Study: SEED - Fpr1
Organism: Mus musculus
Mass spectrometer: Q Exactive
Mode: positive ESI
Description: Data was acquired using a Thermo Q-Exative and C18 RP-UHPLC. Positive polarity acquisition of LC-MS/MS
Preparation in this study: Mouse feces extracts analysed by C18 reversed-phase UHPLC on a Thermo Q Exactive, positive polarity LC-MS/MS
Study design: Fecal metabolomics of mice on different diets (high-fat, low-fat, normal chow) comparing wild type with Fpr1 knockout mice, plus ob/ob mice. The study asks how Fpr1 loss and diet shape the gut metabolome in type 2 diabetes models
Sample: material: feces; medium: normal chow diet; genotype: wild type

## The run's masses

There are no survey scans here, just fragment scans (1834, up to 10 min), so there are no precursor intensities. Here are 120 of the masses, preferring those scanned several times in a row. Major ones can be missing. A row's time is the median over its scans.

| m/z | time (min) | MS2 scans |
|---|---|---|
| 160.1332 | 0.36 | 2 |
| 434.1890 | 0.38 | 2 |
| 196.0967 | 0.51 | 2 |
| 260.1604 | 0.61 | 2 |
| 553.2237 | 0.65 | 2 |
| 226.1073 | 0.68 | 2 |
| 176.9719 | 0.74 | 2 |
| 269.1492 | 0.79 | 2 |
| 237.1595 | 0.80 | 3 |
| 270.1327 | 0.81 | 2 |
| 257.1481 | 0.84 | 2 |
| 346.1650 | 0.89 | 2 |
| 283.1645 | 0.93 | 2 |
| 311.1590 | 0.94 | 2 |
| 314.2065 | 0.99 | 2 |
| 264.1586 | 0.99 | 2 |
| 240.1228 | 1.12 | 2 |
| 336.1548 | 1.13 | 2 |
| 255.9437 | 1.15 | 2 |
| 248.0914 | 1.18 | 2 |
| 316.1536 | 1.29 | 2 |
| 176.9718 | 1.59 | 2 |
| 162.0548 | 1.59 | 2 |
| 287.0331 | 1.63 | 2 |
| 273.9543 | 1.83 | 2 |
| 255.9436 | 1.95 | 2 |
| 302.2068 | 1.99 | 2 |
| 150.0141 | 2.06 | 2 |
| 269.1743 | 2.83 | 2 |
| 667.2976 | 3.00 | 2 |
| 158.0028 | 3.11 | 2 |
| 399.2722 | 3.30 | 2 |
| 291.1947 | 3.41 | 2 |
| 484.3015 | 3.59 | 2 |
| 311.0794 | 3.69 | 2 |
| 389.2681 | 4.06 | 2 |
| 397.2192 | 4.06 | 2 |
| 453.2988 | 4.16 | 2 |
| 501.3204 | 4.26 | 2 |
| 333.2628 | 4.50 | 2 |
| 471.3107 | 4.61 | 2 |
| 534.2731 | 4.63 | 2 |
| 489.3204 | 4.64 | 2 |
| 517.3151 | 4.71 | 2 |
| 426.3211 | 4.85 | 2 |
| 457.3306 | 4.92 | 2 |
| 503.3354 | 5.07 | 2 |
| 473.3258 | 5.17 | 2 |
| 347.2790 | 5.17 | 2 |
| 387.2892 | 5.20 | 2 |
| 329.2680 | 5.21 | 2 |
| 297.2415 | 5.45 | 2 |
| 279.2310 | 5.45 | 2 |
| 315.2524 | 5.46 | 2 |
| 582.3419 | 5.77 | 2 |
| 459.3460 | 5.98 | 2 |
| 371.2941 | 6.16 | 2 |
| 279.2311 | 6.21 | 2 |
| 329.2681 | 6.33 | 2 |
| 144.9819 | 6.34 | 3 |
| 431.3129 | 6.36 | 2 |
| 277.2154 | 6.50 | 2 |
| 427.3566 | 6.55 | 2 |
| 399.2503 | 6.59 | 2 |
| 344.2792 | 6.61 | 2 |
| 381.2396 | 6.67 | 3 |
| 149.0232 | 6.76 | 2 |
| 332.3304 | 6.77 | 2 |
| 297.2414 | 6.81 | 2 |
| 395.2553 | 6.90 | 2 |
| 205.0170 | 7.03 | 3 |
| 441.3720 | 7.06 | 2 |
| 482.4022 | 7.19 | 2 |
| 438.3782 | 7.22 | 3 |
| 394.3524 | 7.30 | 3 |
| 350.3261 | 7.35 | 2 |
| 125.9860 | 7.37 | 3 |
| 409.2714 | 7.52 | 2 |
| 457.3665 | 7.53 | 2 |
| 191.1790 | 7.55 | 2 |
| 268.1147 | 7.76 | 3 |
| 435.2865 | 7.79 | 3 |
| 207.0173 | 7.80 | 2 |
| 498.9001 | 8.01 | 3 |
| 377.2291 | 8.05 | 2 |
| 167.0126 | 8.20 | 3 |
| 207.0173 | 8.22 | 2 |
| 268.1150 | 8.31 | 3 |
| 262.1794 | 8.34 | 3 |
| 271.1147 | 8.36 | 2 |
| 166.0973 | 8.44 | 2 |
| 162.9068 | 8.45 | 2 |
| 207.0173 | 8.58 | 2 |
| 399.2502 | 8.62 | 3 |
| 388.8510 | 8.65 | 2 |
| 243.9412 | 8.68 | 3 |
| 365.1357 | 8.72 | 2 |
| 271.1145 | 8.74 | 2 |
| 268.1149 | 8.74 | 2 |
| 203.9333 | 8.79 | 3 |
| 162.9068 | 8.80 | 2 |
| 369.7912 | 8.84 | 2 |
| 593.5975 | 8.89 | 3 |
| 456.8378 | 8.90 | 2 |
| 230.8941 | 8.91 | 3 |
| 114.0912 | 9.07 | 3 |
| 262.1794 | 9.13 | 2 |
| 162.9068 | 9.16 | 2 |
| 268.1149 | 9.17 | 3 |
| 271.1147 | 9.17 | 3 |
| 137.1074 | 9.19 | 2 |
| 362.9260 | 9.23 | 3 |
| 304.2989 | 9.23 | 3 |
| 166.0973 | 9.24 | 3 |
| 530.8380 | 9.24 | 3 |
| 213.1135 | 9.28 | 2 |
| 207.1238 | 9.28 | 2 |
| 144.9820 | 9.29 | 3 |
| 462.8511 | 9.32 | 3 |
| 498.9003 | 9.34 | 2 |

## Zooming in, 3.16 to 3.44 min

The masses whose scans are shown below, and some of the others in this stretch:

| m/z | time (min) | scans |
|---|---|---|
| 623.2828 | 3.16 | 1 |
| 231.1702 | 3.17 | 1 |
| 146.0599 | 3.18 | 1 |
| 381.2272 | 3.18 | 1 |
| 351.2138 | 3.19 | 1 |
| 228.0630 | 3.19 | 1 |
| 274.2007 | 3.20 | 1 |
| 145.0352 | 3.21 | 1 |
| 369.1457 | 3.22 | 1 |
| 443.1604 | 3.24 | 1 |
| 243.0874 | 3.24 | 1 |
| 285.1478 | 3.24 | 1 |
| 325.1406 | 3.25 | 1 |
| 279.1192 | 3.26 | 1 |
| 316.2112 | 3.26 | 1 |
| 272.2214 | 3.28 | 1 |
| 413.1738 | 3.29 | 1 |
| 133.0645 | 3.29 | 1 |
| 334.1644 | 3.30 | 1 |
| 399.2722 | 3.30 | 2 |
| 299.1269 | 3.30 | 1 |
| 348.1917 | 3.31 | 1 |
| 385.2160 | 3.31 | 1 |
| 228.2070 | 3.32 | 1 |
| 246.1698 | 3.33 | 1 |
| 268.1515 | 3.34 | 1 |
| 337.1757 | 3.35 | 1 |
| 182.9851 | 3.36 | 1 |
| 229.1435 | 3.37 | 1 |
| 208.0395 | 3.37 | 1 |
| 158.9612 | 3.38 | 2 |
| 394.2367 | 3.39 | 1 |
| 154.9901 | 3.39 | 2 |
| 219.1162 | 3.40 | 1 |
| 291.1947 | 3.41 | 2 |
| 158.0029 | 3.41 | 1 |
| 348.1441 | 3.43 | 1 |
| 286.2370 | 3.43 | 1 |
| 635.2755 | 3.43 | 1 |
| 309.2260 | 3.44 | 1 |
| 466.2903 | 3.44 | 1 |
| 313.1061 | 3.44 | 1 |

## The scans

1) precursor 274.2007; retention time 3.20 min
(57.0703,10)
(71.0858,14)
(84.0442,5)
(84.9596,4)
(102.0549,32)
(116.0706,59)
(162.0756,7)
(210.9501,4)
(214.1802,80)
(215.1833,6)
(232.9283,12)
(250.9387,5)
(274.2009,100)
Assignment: Ion C14H28NO4+, likely [M+H]+ of C14H27NO4; structure open. Estimated probability 0.88. Class: Carboxylic acids and derivatives.
Peak assignments: 274.2009 = C14H28NO4+ (precursor); 214.1802 = C12H24NO2+ (loss of C2H4O2); 162.0756 = C6H12NO4+; 116.0706 = C5H10NO2+; 102.0549 = C4H8NO2+; 84.0442 = C4H6NO+; 71.0858 = C5H11+; 57.0703 = C4H9+

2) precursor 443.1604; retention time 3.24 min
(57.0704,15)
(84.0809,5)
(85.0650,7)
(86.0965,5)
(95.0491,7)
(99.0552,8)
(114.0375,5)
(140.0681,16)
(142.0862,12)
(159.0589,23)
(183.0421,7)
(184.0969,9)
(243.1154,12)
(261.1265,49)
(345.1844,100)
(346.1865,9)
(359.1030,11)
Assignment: Ion C16H32N2O8PS+, likely [M+H]+ of C16H31N2O8PS; structure open. Estimated probability 0.92. Class: Carboxylic acids and derivatives.
Peak assignments: 359.1030 = C11H24N2O7PS+ (loss of C5H8O); 345.1844 = C16H29N2O4S+ (loss of H3PO4); 261.1265 = C11H21N2O3S+; 184.0969 = C9H14NO3+; 183.0421 = C5H12O5P+; 159.0589 = C6H11N2OS+; 142.0862 = C7H12NO2+; 114.0375 = C5H8NS+; 99.0552 = C4H7N2O+; 95.0491 = C6H7O+; 86.0965 = C5H12N+; 85.0650 = C5H9O+; 84.0809 = C5H10N+; 57.0704 = C4H9+

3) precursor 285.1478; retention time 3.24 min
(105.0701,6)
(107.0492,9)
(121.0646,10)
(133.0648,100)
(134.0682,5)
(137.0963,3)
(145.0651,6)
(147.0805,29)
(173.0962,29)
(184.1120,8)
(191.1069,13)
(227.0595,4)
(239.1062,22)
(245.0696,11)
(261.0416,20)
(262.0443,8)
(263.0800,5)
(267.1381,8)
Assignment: Composition C18H21O3+; not identified further. Estimated probability 1.00.
Peak assignments: 267.1381 = C18H19O2+ (loss of H2O); 239.1062 = C16H15O2+ (loss of C2H6O); 191.1069 = C12H15O2+ (loss of C6H6O); 173.0962 = C12H13O+; 147.0805 = C10H11O+; 145.0651 = C10H9O+; 133.0648 = C9H9O+; 121.0646 = C8H9O+; 107.0492 = C7H7O+; 105.0701 = C8H9+

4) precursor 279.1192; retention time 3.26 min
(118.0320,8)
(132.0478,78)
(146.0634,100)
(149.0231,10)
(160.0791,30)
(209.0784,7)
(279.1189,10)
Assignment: Ranked ion formulas (unconfirmed): C11H23N2O2S2+, score 0.48. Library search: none.

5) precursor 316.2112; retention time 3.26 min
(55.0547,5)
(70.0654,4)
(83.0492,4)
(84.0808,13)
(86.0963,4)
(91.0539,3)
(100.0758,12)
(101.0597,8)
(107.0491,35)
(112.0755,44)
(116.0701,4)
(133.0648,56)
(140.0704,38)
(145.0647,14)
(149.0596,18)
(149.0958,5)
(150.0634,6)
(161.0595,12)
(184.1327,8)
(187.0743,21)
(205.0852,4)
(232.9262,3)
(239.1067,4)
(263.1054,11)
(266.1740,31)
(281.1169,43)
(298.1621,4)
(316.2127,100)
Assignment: Ion C16H30NO5+, likely [M+H]+ of C16H29NO5; structure open. A better scan would help confirm this. Estimated probability 0.78.
Peak assignments: 316.2127 = C16H30NO5+ (precursor); 266.1740 = C15H24NO3+; 184.1327 = C10H18NO2+; 161.0595 = C10H9O2+; 149.0958 = C10H13O+; 149.0596 = C9H9O2+; 145.0647 = C10H9O+; 140.0704 = C7H10NO2+; 133.0648 = C9H9O+; 116.0701 = C5H10NO2+; 112.0755 = C6H10NO+; 107.0491 = C7H7O+; 101.0597 = C5H9O2+; 100.0758 = C5H10NO+; 91.0539 = C7H7+; 86.0963 = C5H12N+; 84.0808 = C5H10N+; 83.0492 = C5H7O+; 70.0654 = C4H8N+; 55.0547 = C4H7+

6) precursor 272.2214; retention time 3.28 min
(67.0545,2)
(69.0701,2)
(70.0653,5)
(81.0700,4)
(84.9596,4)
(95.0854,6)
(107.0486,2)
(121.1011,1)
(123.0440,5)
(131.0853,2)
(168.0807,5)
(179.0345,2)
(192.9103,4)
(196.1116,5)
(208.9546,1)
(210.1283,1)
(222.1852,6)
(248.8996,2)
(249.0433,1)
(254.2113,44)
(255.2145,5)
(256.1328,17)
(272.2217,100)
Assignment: [M+H]+ of C15H29NO3; a weak lead is COC(=O)CCCCCCCC1CCC(O)C(C)N1 or something close to it. Estimated probability 0.51.
Peak assignments: 272.2217 = C15H30NO3+ (precursor); 254.2113 = C15H28NO2+ (loss of H2O); 222.1852 = C14H24NO+; 131.0853 = C10H11+; 123.0440 = C7H7O2+; 107.0486 = C7H7O+; 95.0854 = C7H11+; 81.0700 = C6H9+; 70.0653 = C4H8N+; 67.0545 = C5H7+
Chance of each structure for C15H29NO3 [M+H]+: COC(=O)CCCCCCCC1CCC(O)C(C)N1 (41%); none of these (59%)

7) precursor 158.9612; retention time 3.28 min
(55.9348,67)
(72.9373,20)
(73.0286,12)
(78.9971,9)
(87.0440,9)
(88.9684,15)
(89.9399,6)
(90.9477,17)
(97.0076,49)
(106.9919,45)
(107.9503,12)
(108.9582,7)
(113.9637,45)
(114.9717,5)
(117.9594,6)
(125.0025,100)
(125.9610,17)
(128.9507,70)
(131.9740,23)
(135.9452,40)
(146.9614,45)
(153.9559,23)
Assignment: Likely inorganic or metal-containing ion. Estimated probability 0.80.

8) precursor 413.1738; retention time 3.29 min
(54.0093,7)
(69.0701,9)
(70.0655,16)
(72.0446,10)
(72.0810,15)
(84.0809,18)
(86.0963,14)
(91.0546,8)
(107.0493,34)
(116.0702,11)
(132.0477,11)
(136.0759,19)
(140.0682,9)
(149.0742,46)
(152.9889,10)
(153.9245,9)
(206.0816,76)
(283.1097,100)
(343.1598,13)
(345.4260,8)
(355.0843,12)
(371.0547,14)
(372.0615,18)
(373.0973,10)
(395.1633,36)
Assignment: Ion C19H29N2O6S+, likely [M+H]+ of C19H28N2O6S; structure open. A better scan would help confirm this. Estimated probability 0.90.
Peak assignments: 395.1633 = C19H27N2O5S+ (loss of H2O); 283.1097 = C13H19N2O3S+; 206.0816 = C11H12NO3+; 149.0742 = C5H13N2OS+; 136.0759 = C8H10NO+; 132.0477 = C5H10NOS+; 116.0702 = C5H10NO2+; 107.0493 = C7H7O+; 91.0546 = C7H7+; 86.0963 = C5H12N+; 84.0809 = C5H10N+; 72.0810 = C4H10N+; 72.0446 = C3H6NO+; 70.0655 = C4H8N+; 69.0701 = C5H9+
Chance of each structure for C19H28N2O6S [M+H]+: CC(C)(CO)C(O)C(=O)NCCC(=O)NCCSC(=O)Cc1ccc(O)cc1 (in silico) (15%); none of these (85%)

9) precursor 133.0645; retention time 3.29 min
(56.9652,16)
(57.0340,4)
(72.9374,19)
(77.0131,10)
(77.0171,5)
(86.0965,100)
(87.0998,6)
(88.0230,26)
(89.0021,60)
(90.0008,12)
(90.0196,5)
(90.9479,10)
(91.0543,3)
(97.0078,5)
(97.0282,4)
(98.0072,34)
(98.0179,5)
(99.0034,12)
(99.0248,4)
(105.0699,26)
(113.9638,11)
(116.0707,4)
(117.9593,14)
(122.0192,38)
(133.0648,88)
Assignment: Mass differences fit CO to 105.0699. Low-mass fragments fit 105.0699 C8H9+, 86.0965 C5H12N+. No confident formula. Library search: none.

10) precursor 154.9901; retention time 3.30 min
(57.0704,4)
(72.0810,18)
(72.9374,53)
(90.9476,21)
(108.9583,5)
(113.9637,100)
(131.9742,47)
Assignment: Likely inorganic or metal-containing ion. Estimated probability 0.80.

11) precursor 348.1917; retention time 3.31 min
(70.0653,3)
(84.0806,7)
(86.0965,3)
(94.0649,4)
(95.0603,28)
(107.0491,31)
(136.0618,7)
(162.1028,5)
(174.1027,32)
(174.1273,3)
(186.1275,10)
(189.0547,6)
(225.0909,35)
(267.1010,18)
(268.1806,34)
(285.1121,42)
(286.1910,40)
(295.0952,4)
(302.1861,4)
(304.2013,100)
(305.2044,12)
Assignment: Best ion formula, uncertain: C18H26N3O4+. A better scan would help confirm this. Estimated probability 0.77.
Peak assignments: 304.2013 = C17H26N3O2+ (loss of CO2); 286.1910 = C17H24N3O+ (loss of CH2O3); 268.1806 = C17H22N3+ (loss of CH4O4); 225.0909 = C15H13O2+; 189.0547 = C11H9O3+; 186.1275 = C13H16N+; 174.1027 = C10H12N3+; 162.1028 = C9H12N3+; 107.0491 = C7H7O+; 95.0603 = C5H7N2+; 94.0649 = C6H8N+; 84.0806 = C5H10N+

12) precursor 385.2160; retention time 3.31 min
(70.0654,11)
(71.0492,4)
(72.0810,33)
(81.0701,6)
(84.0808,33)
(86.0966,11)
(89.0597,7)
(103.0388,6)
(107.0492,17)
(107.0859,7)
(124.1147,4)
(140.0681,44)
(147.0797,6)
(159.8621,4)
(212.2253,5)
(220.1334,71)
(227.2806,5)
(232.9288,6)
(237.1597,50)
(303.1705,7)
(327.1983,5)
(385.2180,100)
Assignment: Low-mass fragments fit 107.0859 C8H11+, 107.0492 C7H7O+, 103.0388 C4H7O3+, 89.0597 C4H9O2+, 86.0966 C5H12N+, 84.0808 C5H10N+, 81.0701 C6H9+, 72.0810 C4H10N+, 71.0492 C4H7O+, 70.0654 C4H8N+. No confident formula. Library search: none.

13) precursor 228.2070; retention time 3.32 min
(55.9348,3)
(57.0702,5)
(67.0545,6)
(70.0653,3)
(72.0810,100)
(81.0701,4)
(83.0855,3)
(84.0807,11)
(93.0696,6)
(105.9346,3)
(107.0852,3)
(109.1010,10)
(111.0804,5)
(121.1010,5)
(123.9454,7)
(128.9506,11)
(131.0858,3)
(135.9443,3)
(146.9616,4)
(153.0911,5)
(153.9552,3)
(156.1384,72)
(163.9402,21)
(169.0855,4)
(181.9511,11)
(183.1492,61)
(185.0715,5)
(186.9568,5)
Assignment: Best ion formula, uncertain: C12H26N3O+. Estimated probability 0.58.
Peak assignments: 183.1492 = C10H19N2O+ (loss of C2H7N); 156.1384 = C9H18NO+ (loss of C3H8N2); 121.1010 = C9H13+; 111.0804 = C7H11O+; 109.1010 = C8H13+; 93.0696 = C7H9+; 84.0807 = C5H10N+; 81.0701 = C6H9+; 72.0810 = C4H10N+; 67.0545 = C5H7+; 57.0702 = C4H9+

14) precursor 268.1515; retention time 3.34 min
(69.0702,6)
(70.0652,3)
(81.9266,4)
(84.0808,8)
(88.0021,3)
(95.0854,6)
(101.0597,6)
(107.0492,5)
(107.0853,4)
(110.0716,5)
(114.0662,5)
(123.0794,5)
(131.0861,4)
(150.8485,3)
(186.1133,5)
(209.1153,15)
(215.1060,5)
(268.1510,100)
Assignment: Ion C12H23NNaO4+, likely [M+Na]+ of C12H23NO4; structure open. Another ion of the same compound would help confirm this. Estimated probability 0.93.
Peak assignments: 268.1510 = C12H23NNaO4+ (precursor); 209.1153 = C10H18NaO3+ (loss of C2H5NO); 186.1133 = C9H16NO3+ (loss of C3H7NaO); 131.0861 = C10H11+; 123.0794 = C8H11O+; 107.0853 = C8H11+; 107.0492 = C7H7O+; 101.0597 = C5H9O2+; 95.0854 = C7H11+; 88.0021 = C2H2NO3+; 84.0808 = C5H10N+; 70.0652 = C4H8N+; 69.0702 = C5H9+

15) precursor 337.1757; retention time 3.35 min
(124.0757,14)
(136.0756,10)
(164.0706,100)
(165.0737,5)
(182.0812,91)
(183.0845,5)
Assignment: Ion C17H25N2O5+, likely [M+H]+ of C17H24N2O5; structure open. A better scan would help confirm this. Estimated probability 0.73.
Peak assignments: 182.0812 = C9H12NO3+; 164.0706 = C9H10NO2+; 136.0756 = C8H10NO+; 124.0757 = C7H10NO+

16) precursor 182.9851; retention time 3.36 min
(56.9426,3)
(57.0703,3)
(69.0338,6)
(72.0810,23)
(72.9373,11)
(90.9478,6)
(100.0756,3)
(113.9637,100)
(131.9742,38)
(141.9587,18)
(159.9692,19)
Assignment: Reads as iron adduct ion (FeC5H7N2O2+). Estimated probability 0.82.

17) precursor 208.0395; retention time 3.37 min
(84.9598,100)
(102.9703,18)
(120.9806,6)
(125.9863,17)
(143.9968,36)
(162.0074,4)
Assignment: Reads as calcium adduct ion (CaC7H10N3O2+). Estimated probability 0.80.

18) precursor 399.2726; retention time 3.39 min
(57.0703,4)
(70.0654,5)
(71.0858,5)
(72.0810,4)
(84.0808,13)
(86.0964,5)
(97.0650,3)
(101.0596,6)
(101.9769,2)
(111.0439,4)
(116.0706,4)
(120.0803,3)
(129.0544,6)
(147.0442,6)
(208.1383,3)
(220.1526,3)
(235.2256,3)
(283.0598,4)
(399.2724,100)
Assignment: Low-mass fragments fit 129.0544 C6H9O3+, 120.0803 C8H10N+, 116.0706 C5H10NO2+, 111.0439 C6H7O2+, 101.0596 C5H9O2+, 97.0650 C6H9O+, 86.0964 C5H12N+, 84.0808 C5H10N+, 72.0810 C4H10N+, 71.0858 C5H11+, 70.0654 C4H8N+, 57.0703 C4H9+. No confident formula. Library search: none.

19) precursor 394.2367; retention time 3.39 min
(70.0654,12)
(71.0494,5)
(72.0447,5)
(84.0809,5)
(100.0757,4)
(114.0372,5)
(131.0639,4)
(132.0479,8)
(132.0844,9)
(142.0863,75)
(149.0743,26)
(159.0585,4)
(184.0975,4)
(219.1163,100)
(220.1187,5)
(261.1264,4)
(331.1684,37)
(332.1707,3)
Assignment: Ranked ion formulas (unconfirmed): C25H32NO3+, score 0.66. The first would be C25H31NO3 as [M+H]+. Under C25H32NO3+: fragment formulas: 331.1684 C23H23O2+, 261.1264 C19H17O+, 219.1163 C17H15+, 142.0863 C7H12NO2+, 100.0757 C5H10NO+, 84.0809 C5H10N+, 72.0447 C3H6NO+, 71.0494 C4H7O+, 70.0654 C4H8N+. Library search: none.

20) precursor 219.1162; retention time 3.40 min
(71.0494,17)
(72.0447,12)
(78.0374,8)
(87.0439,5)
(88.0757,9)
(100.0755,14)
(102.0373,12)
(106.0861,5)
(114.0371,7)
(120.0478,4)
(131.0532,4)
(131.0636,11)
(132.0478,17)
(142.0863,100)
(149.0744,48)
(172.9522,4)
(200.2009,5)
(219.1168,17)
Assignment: Ion C9H19N2O2S+, likely [M+H]+ of C9H18N2O2S; structure open. Estimated probability 0.97. Class: Carboxylic acids and derivatives.
Peak assignments: 219.1168 = C9H19N2O2S+ (precursor); 149.0744 = C5H13N2OS+ (loss of C4H6O); 142.0863 = C7H12NO2+ (loss of C2H7NS); 132.0478 = C5H10NOS+ (loss of C4H9NO); 131.0636 = C5H11N2S+ (loss of C4H8O2); 120.0478 = C4H10NOS+ (loss of C5H9NO); 114.0371 = C5H8NS+; 106.0861 = C4H12NO2+; 102.0373 = C4H8NS+; 100.0755 = C5H10NO+; 88.0757 = C4H10NO+; 87.0439 = C4H7O2+; 78.0374 = C2H8NS+; 72.0447 = C3H6NO+; 71.0494 = C4H7O+
Chance of each structure for C9H18N2O2S [M+H]+: CC(C)C(=O)NCCC(=O)NCCS (in silico) (16%); N-[3-oxo-3-(2-sulfanylethylamino)propyl]butanamide, CCCC(=O)NCCC(=O)NCCS (8%); none of these (76%)

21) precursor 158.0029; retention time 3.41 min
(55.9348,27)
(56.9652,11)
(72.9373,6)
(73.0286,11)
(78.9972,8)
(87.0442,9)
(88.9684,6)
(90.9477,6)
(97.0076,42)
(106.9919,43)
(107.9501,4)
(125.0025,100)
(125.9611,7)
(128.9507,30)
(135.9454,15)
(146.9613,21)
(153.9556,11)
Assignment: No confident formula. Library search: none.

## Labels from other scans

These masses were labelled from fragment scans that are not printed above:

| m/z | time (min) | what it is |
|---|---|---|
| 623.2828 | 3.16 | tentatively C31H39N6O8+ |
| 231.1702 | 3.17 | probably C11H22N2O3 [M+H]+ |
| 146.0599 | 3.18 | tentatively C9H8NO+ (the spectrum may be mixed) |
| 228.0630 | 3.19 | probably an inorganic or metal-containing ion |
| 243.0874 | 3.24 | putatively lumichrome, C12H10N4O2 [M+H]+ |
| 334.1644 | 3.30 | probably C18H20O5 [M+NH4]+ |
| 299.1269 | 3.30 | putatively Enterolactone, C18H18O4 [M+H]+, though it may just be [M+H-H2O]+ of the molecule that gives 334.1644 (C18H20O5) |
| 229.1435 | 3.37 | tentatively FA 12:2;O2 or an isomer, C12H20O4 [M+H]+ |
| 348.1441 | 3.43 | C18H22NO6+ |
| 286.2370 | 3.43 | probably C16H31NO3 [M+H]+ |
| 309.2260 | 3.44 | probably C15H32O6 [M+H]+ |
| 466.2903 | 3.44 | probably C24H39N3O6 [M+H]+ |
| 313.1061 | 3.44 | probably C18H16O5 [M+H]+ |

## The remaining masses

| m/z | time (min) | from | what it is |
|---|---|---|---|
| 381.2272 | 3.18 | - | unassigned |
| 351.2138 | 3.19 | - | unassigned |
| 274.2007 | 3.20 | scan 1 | probably C14H27NO4 [M+H]+ |
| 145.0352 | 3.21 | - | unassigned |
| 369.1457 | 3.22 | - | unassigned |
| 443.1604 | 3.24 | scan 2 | probably C16H31N2O8PS [M+H]+ |
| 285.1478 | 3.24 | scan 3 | C18H21O3+ |
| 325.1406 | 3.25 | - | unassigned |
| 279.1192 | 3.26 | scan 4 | unassigned |
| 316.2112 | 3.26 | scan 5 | probably C16H29NO5 [M+H]+ |
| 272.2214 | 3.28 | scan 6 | tentatively COC(=O)CCCCCCCC1CCC(O)C(C)N1 or an isomer, C15H29NO3 [M+H]+ |
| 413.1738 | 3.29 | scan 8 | probably C19H28N2O6S [M+H]+ |
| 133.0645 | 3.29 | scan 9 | unassigned |
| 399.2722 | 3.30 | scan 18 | unassigned |
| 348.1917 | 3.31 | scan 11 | tentatively C18H26N3O4+ |
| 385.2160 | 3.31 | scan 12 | unassigned |
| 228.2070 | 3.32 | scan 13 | tentatively C12H26N3O+ |
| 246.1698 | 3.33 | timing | probably [M+NH4]+ of the molecule that gives 229.1435 (tentatively FA 12:2;O2 or an isomer) |
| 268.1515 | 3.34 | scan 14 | probably C12H23NO4 [M+Na]+ |
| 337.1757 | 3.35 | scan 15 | probably C17H24N2O5 [M+H]+ |
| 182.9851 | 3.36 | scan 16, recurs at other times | probably an iron adduct ion (perhaps background, or a peak's tail) |
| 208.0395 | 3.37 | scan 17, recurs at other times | probably a calcium adduct ion (perhaps background, or a peak's tail) |
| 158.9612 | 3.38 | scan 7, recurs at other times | probably an inorganic or metal-containing ion (perhaps background, or a peak's tail) |
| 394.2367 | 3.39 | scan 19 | unassigned |
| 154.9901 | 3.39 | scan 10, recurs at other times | probably an inorganic or metal-containing ion (perhaps background, or a peak's tail) |
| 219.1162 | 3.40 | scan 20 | probably C9H18N2O2S [M+H]+ |
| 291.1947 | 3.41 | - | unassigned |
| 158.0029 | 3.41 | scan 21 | unassigned |
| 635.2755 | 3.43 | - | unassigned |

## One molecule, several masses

- At 3.37 min, 2 masses probably come from one molecule, tentatively FA 12:2;O2 or an isomer (C12H20O4): 229.1435 [M+H]+ and 246.1698 [M+NH4]+.